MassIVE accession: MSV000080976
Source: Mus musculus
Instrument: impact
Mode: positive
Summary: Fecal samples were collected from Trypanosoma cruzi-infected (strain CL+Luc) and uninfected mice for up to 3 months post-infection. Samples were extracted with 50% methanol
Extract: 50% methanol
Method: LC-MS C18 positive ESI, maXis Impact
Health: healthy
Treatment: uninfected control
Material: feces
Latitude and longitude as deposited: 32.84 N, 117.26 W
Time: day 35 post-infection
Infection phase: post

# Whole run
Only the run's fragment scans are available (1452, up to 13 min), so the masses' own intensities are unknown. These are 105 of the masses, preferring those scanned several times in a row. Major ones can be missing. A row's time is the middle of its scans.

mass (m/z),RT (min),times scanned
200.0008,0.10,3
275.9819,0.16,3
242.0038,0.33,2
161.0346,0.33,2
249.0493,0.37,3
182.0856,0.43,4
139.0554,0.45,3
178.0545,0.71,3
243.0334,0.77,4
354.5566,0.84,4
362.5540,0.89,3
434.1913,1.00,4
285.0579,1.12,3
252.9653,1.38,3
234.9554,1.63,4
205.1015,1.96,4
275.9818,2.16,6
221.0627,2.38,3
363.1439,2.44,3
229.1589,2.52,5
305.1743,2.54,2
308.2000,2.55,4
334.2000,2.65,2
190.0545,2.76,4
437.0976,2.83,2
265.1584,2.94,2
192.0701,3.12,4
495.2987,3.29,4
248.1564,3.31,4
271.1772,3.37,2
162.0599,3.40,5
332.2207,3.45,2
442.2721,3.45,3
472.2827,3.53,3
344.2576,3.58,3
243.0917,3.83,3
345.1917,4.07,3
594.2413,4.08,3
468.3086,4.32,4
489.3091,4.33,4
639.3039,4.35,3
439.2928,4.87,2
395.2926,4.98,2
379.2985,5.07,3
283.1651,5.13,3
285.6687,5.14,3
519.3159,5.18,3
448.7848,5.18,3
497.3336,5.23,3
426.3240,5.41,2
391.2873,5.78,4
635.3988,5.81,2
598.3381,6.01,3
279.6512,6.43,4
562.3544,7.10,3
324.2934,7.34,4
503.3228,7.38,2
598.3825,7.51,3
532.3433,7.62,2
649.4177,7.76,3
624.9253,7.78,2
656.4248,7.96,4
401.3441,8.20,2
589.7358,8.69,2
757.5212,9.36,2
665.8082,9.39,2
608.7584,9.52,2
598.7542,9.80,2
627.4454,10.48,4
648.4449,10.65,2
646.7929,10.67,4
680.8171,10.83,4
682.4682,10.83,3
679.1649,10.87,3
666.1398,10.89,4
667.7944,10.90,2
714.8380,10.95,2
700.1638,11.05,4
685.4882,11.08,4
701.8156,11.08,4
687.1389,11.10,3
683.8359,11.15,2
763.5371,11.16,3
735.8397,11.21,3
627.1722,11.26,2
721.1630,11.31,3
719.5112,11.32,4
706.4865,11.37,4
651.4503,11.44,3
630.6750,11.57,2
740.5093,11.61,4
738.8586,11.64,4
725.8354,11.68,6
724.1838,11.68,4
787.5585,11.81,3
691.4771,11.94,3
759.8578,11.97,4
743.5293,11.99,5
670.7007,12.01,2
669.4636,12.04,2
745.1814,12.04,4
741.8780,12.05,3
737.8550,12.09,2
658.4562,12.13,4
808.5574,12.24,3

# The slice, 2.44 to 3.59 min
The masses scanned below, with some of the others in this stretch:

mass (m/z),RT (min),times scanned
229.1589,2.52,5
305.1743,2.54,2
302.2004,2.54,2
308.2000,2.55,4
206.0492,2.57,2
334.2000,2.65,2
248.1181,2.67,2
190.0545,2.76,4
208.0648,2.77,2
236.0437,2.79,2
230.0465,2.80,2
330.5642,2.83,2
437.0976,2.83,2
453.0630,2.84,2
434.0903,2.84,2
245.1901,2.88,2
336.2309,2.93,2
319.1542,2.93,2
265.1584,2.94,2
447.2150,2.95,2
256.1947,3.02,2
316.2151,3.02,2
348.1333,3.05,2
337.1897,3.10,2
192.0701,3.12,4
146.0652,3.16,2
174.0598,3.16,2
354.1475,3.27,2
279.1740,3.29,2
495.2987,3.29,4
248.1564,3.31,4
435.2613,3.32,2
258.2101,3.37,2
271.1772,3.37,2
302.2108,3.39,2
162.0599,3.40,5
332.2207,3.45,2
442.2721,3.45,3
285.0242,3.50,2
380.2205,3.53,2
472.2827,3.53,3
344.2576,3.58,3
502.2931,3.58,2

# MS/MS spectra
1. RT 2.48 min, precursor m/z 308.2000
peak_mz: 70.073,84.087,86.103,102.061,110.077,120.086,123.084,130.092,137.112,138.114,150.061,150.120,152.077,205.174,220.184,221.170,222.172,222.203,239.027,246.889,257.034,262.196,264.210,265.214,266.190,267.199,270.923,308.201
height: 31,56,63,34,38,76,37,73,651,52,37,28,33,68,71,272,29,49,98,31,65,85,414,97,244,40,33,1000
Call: Tentative composition C16H26N3O3+. A better scan would help confirm this.

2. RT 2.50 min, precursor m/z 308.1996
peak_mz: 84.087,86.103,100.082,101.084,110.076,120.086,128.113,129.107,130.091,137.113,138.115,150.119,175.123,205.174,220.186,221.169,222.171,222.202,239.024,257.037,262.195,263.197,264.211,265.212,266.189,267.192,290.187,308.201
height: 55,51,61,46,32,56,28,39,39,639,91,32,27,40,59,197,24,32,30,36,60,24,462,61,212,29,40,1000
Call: Tentative composition C16H26N3O3+. A better scan would help confirm this.

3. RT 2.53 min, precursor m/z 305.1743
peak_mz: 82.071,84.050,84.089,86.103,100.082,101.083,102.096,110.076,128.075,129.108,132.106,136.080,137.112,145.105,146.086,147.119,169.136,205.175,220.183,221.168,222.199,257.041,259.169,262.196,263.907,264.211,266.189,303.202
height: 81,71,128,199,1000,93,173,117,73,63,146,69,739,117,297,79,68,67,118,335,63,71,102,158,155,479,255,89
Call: Tentative composition C13H25N2O6+. A better scan would help confirm this. Some main peaks are unassigned, so the spectrum may be mixed.

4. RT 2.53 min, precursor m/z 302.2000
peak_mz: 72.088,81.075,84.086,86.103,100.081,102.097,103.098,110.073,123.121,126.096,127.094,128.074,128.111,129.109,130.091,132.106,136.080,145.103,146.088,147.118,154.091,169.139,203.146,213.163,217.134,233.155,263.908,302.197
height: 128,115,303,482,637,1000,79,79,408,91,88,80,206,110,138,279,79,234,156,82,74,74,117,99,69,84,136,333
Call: Tentative composition C15H28NO5+. A better scan would help confirm this. Some main peaks are unassigned, so the spectrum may be mixed.

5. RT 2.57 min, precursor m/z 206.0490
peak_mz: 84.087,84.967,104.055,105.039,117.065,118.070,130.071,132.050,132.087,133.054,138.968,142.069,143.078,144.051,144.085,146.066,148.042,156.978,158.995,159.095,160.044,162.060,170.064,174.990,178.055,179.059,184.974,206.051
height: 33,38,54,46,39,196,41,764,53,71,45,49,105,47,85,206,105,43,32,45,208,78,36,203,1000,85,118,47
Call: C7H12NO4S+; most likely C7H11NO4S as [M+H]+. No structure assigned. A better scan would help confirm this.
Peaks: 206.051 = precursor | 178.055 = C6H12NO3S+ | 162.060 = C6H12NO2S+ | 160.044 = C6H10NO2S+ | 132.050 = C5H10NOS+ | 118.070 = C5H12NS+

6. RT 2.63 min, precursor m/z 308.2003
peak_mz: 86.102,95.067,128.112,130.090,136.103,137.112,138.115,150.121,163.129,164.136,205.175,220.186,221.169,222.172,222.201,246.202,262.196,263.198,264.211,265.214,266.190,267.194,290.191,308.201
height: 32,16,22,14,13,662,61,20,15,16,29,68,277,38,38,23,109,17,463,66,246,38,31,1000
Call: Tentative composition C16H26N3O3+. A better scan would help confirm this.

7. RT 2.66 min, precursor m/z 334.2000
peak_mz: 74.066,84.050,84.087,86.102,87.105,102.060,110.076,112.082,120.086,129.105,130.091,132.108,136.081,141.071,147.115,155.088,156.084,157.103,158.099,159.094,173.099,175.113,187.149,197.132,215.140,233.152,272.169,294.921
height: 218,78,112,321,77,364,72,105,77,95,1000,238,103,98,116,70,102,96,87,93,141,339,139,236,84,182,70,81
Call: Low-mass fragments fit 141.071 C11H9+. Candidate ion formulas, none certain: C16H33NO2PS+, score 0.11. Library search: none.

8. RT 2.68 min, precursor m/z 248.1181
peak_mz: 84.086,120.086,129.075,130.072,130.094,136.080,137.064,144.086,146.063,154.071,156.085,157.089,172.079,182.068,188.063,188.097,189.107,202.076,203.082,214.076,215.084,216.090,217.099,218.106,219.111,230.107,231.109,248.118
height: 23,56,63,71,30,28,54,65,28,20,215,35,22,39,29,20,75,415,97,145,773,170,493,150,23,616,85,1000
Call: Neutral losses: H2O to 230.107, C2H6O to 202.076. No confident formula. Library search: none.

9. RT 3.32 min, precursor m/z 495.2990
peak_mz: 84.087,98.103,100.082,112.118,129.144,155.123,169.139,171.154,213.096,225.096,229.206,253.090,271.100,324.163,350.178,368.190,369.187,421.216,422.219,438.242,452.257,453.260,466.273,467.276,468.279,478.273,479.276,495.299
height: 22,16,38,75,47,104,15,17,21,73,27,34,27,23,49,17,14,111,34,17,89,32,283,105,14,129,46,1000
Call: C28H39N4O4+; most likely C28H38N4O4 as [M+H]+. No structure assigned. Likely class: Macrolactams.
Candidates for C28H38N4O4 [M+H]+, with the chance of each: O=C1CC2NCCCNCCCCN(CCCN1)C(=O)CCc1ccc(O)c(c1)Oc1ccc2cc1 (in silico) 0.17 | not listed 0.83
Peaks: 495.299 = precursor | 478.273 = C28H36N3O4+ | 466.273 = C27H36N3O4+ | 452.257 = C26H34N3O4+ | 438.242 = C25H32N3O4+ | 421.216 = C25H29N2O4+ | 350.178 = C22H24NO3+ | 324.163 = C20H22NO3+

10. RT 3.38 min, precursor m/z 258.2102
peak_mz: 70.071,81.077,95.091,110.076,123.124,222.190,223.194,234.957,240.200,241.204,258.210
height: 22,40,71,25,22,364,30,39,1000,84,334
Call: Tentative composition C14H28NO3+. A better scan would help confirm this.

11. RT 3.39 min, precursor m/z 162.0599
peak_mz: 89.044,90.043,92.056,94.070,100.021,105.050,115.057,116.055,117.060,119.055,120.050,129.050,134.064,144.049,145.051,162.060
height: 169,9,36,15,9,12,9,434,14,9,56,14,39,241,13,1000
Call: C6H12NO2S+; most likely C6H11NO2S as [M+H]+. No structure assigned.
Peaks: 162.060 = precursor | 144.049 = C6H10NOS+ | 134.064 = C5H12NOS+ | 120.050 = C4H10NOS+ | 116.055 = C5H10NS+

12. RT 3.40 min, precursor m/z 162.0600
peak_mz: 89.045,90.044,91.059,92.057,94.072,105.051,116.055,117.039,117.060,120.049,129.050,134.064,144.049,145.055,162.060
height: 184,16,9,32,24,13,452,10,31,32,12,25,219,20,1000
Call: C6H12NO2S+; most likely C6H11NO2S as [M+H]+. No structure assigned.
Peaks: 162.060 = precursor | 144.049 = C6H10NOS+ | 134.064 = C5H12NOS+ | 120.049 = C4H10NOS+ | 116.055 = C5H10NS+

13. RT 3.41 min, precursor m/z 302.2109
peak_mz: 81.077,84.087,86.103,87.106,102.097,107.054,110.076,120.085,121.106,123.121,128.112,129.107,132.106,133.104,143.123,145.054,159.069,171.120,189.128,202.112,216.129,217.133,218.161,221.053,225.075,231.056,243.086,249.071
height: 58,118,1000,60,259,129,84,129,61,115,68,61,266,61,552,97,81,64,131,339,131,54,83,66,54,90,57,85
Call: Tentative composition C14H28N3O4+. A better scan would help confirm this. Some main peaks are unassigned, so the spectrum may be mixed.

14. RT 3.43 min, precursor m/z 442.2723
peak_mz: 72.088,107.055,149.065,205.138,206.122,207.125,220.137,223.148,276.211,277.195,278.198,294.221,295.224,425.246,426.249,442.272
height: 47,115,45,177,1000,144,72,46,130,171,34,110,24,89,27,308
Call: Tentative composition C25H36N3O4+. A better scan would help confirm this. Some main peaks are unassigned, so the spectrum may be mixed.

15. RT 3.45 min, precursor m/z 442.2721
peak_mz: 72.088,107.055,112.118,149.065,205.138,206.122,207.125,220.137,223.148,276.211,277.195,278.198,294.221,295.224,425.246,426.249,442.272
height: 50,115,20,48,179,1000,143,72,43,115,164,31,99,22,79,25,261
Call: Tentative composition C25H36N3O4+. A better scan would help confirm this. Some main peaks are unassigned, so the spectrum may be mixed.

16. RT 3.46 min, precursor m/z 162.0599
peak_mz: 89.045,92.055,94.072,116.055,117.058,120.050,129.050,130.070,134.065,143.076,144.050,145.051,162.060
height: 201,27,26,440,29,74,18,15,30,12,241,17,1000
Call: C6H12NO2S+; most likely C6H11NO2S as [M+H]+. No structure assigned.
Peaks: 162.060 = precursor | 144.050 = C6H10NOS+ | 134.065 = C5H12NOS+ | 120.050 = C4H10NOS+ | 116.055 = C5H10NS+ | 92.055 = C3H10NS+

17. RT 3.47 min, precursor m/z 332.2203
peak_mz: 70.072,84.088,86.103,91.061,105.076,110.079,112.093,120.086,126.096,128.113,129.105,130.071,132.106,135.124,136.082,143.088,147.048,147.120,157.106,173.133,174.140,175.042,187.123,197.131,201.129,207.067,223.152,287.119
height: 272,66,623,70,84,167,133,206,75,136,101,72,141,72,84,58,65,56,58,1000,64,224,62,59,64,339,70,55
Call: Tentative composition C15H30N3O5+. A better scan would help confirm this. Some main peaks are unassigned, so the spectrum may be mixed.

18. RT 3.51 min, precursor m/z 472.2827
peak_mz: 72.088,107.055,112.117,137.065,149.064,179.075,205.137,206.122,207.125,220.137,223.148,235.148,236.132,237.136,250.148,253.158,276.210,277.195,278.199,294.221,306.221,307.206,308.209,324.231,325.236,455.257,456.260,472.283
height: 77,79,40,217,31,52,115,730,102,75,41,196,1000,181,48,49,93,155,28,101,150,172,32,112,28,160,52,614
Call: Tentative composition C26H38N3O5+.
Candidates for C26H37N3O5 [M+H]+, with the chance of each: COc1cc(CCC(=O)NCCCN(CCCCN)C(=O)CCc2ccc(O)cc2)ccc1O (in silico) 0.07 | COc1cc(CCC(=O)NCCCCNCCCNC(=O)CCc2ccc(O)cc2)ccc1O (in silico) 0.03 | not listed 0.90
Peaks: 472.283 = precursor | 455.257 = C26H35N2O5+ | 324.231 = C17H30N3O3+ | 235.148 = C18H19+ | 223.148 = C17H19+

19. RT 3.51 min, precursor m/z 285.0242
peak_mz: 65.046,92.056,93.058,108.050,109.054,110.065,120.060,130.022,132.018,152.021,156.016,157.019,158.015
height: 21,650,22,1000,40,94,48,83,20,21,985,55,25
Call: Likely Sulfachloropyridazine, Nc1ccc(S(=O)(=O)Nc2ccc(Cl)nn2)cc1 (C10H9ClN4O2S, [M+H]+). Some main peaks are unassigned, so the spectrum may be mixed.

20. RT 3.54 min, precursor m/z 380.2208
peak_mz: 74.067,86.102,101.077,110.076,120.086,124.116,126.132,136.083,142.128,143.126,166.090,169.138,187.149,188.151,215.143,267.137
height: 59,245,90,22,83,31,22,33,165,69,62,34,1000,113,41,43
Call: C19H30N3O5+; most likely C19H29N3O5 as [M+H]+. No structure assigned. Likely class: Polypeptides.
Candidates for C19H29N3O5 [M+H]+, with the chance of each: Thr-Leu-Phe, CC(C)CC(NC(=O)C(N)C(C)O)C(=O)NC(Cc1ccccc1)C(=O)O 0.12 | Thr-Ile-Phe, CCC(C)C(NC(=O)C(N)C(C)O)C(=O)NC(Cc1ccccc1)C(=O)O 0.11 | not listed 0.77
Peaks: 187.149 = C14H19+

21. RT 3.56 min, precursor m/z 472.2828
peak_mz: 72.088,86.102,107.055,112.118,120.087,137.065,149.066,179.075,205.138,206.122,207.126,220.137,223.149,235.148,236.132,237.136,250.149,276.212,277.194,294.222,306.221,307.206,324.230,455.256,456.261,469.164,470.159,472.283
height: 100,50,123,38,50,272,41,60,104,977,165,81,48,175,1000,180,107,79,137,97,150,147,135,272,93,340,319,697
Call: Tentative composition C26H38N3O5+. A better scan would help confirm this.

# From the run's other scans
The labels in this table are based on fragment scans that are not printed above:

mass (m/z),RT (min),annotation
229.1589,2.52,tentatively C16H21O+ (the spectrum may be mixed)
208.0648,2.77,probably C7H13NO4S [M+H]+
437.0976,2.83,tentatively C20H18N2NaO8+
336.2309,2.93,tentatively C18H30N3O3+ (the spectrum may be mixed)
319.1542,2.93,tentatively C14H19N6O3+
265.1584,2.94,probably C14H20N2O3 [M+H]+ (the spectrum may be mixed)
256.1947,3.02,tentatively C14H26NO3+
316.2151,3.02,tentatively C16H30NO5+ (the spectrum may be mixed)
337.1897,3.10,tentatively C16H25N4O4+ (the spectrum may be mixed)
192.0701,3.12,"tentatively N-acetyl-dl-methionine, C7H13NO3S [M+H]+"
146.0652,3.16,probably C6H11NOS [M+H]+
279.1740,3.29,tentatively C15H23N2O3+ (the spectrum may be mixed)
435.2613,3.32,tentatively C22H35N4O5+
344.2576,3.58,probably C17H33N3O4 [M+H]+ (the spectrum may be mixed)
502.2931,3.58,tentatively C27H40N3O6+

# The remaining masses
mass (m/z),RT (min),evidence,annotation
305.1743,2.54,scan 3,tentatively C13H25N2O6+ (the spectrum may be mixed)
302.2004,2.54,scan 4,tentatively C15H28NO5+ (the spectrum may be mixed)
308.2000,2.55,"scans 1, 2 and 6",tentatively C16H26N3O3+
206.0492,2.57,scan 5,probably C7H11NO4S [M+H]+
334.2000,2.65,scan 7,unknown
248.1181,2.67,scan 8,unknown
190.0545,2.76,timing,probably [M+H-H2O]+ of the molecule that gives 208.0648 (C7H13NO4S)
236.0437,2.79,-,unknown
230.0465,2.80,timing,probably [M+Na]+ of the molecule that gives 208.0648 (C7H13NO4S)
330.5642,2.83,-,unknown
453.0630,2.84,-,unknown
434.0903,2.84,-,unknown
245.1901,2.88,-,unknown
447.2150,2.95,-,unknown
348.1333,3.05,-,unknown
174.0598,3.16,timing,probably [M+H-H2O]+ of the molecule that gives 192.0701 (tentatively N-acetyl-dl-methionine)
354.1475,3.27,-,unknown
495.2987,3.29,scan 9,probably C28H38N4O4 [M+H]+
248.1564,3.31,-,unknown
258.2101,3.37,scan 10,tentatively C14H28NO3+
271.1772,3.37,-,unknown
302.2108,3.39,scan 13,tentatively C14H28N3O4+ (the spectrum may be mixed)
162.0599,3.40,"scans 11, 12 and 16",probably C6H11NO2S [M+H]+
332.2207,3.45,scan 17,tentatively C15H30N3O5+ (the spectrum may be mixed)
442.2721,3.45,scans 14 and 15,tentatively C25H36N3O4+ (the spectrum may be mixed)
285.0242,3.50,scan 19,"likely Sulfachloropyridazine, C10H9ClN4O2S [M+H]+ (the spectrum may be mixed), often an added standard"
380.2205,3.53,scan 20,probably C19H29N3O5 [M+H]+
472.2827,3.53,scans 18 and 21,tentatively C26H38N3O5+

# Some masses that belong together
- At 2.77 min, 3 masses probably come from one molecule, C7H13NO4S: 208.0648 [M+H]+, 230.0465 [M+Na]+ and 190.0545 [M+H-H2O]+.
- At 3.12 min, 2 masses probably come from one molecule, tentatively N-acetyl-dl-methionine (C7H13NO3S): 192.0701 [M+H]+ and 174.0598 [M+H-H2O]+.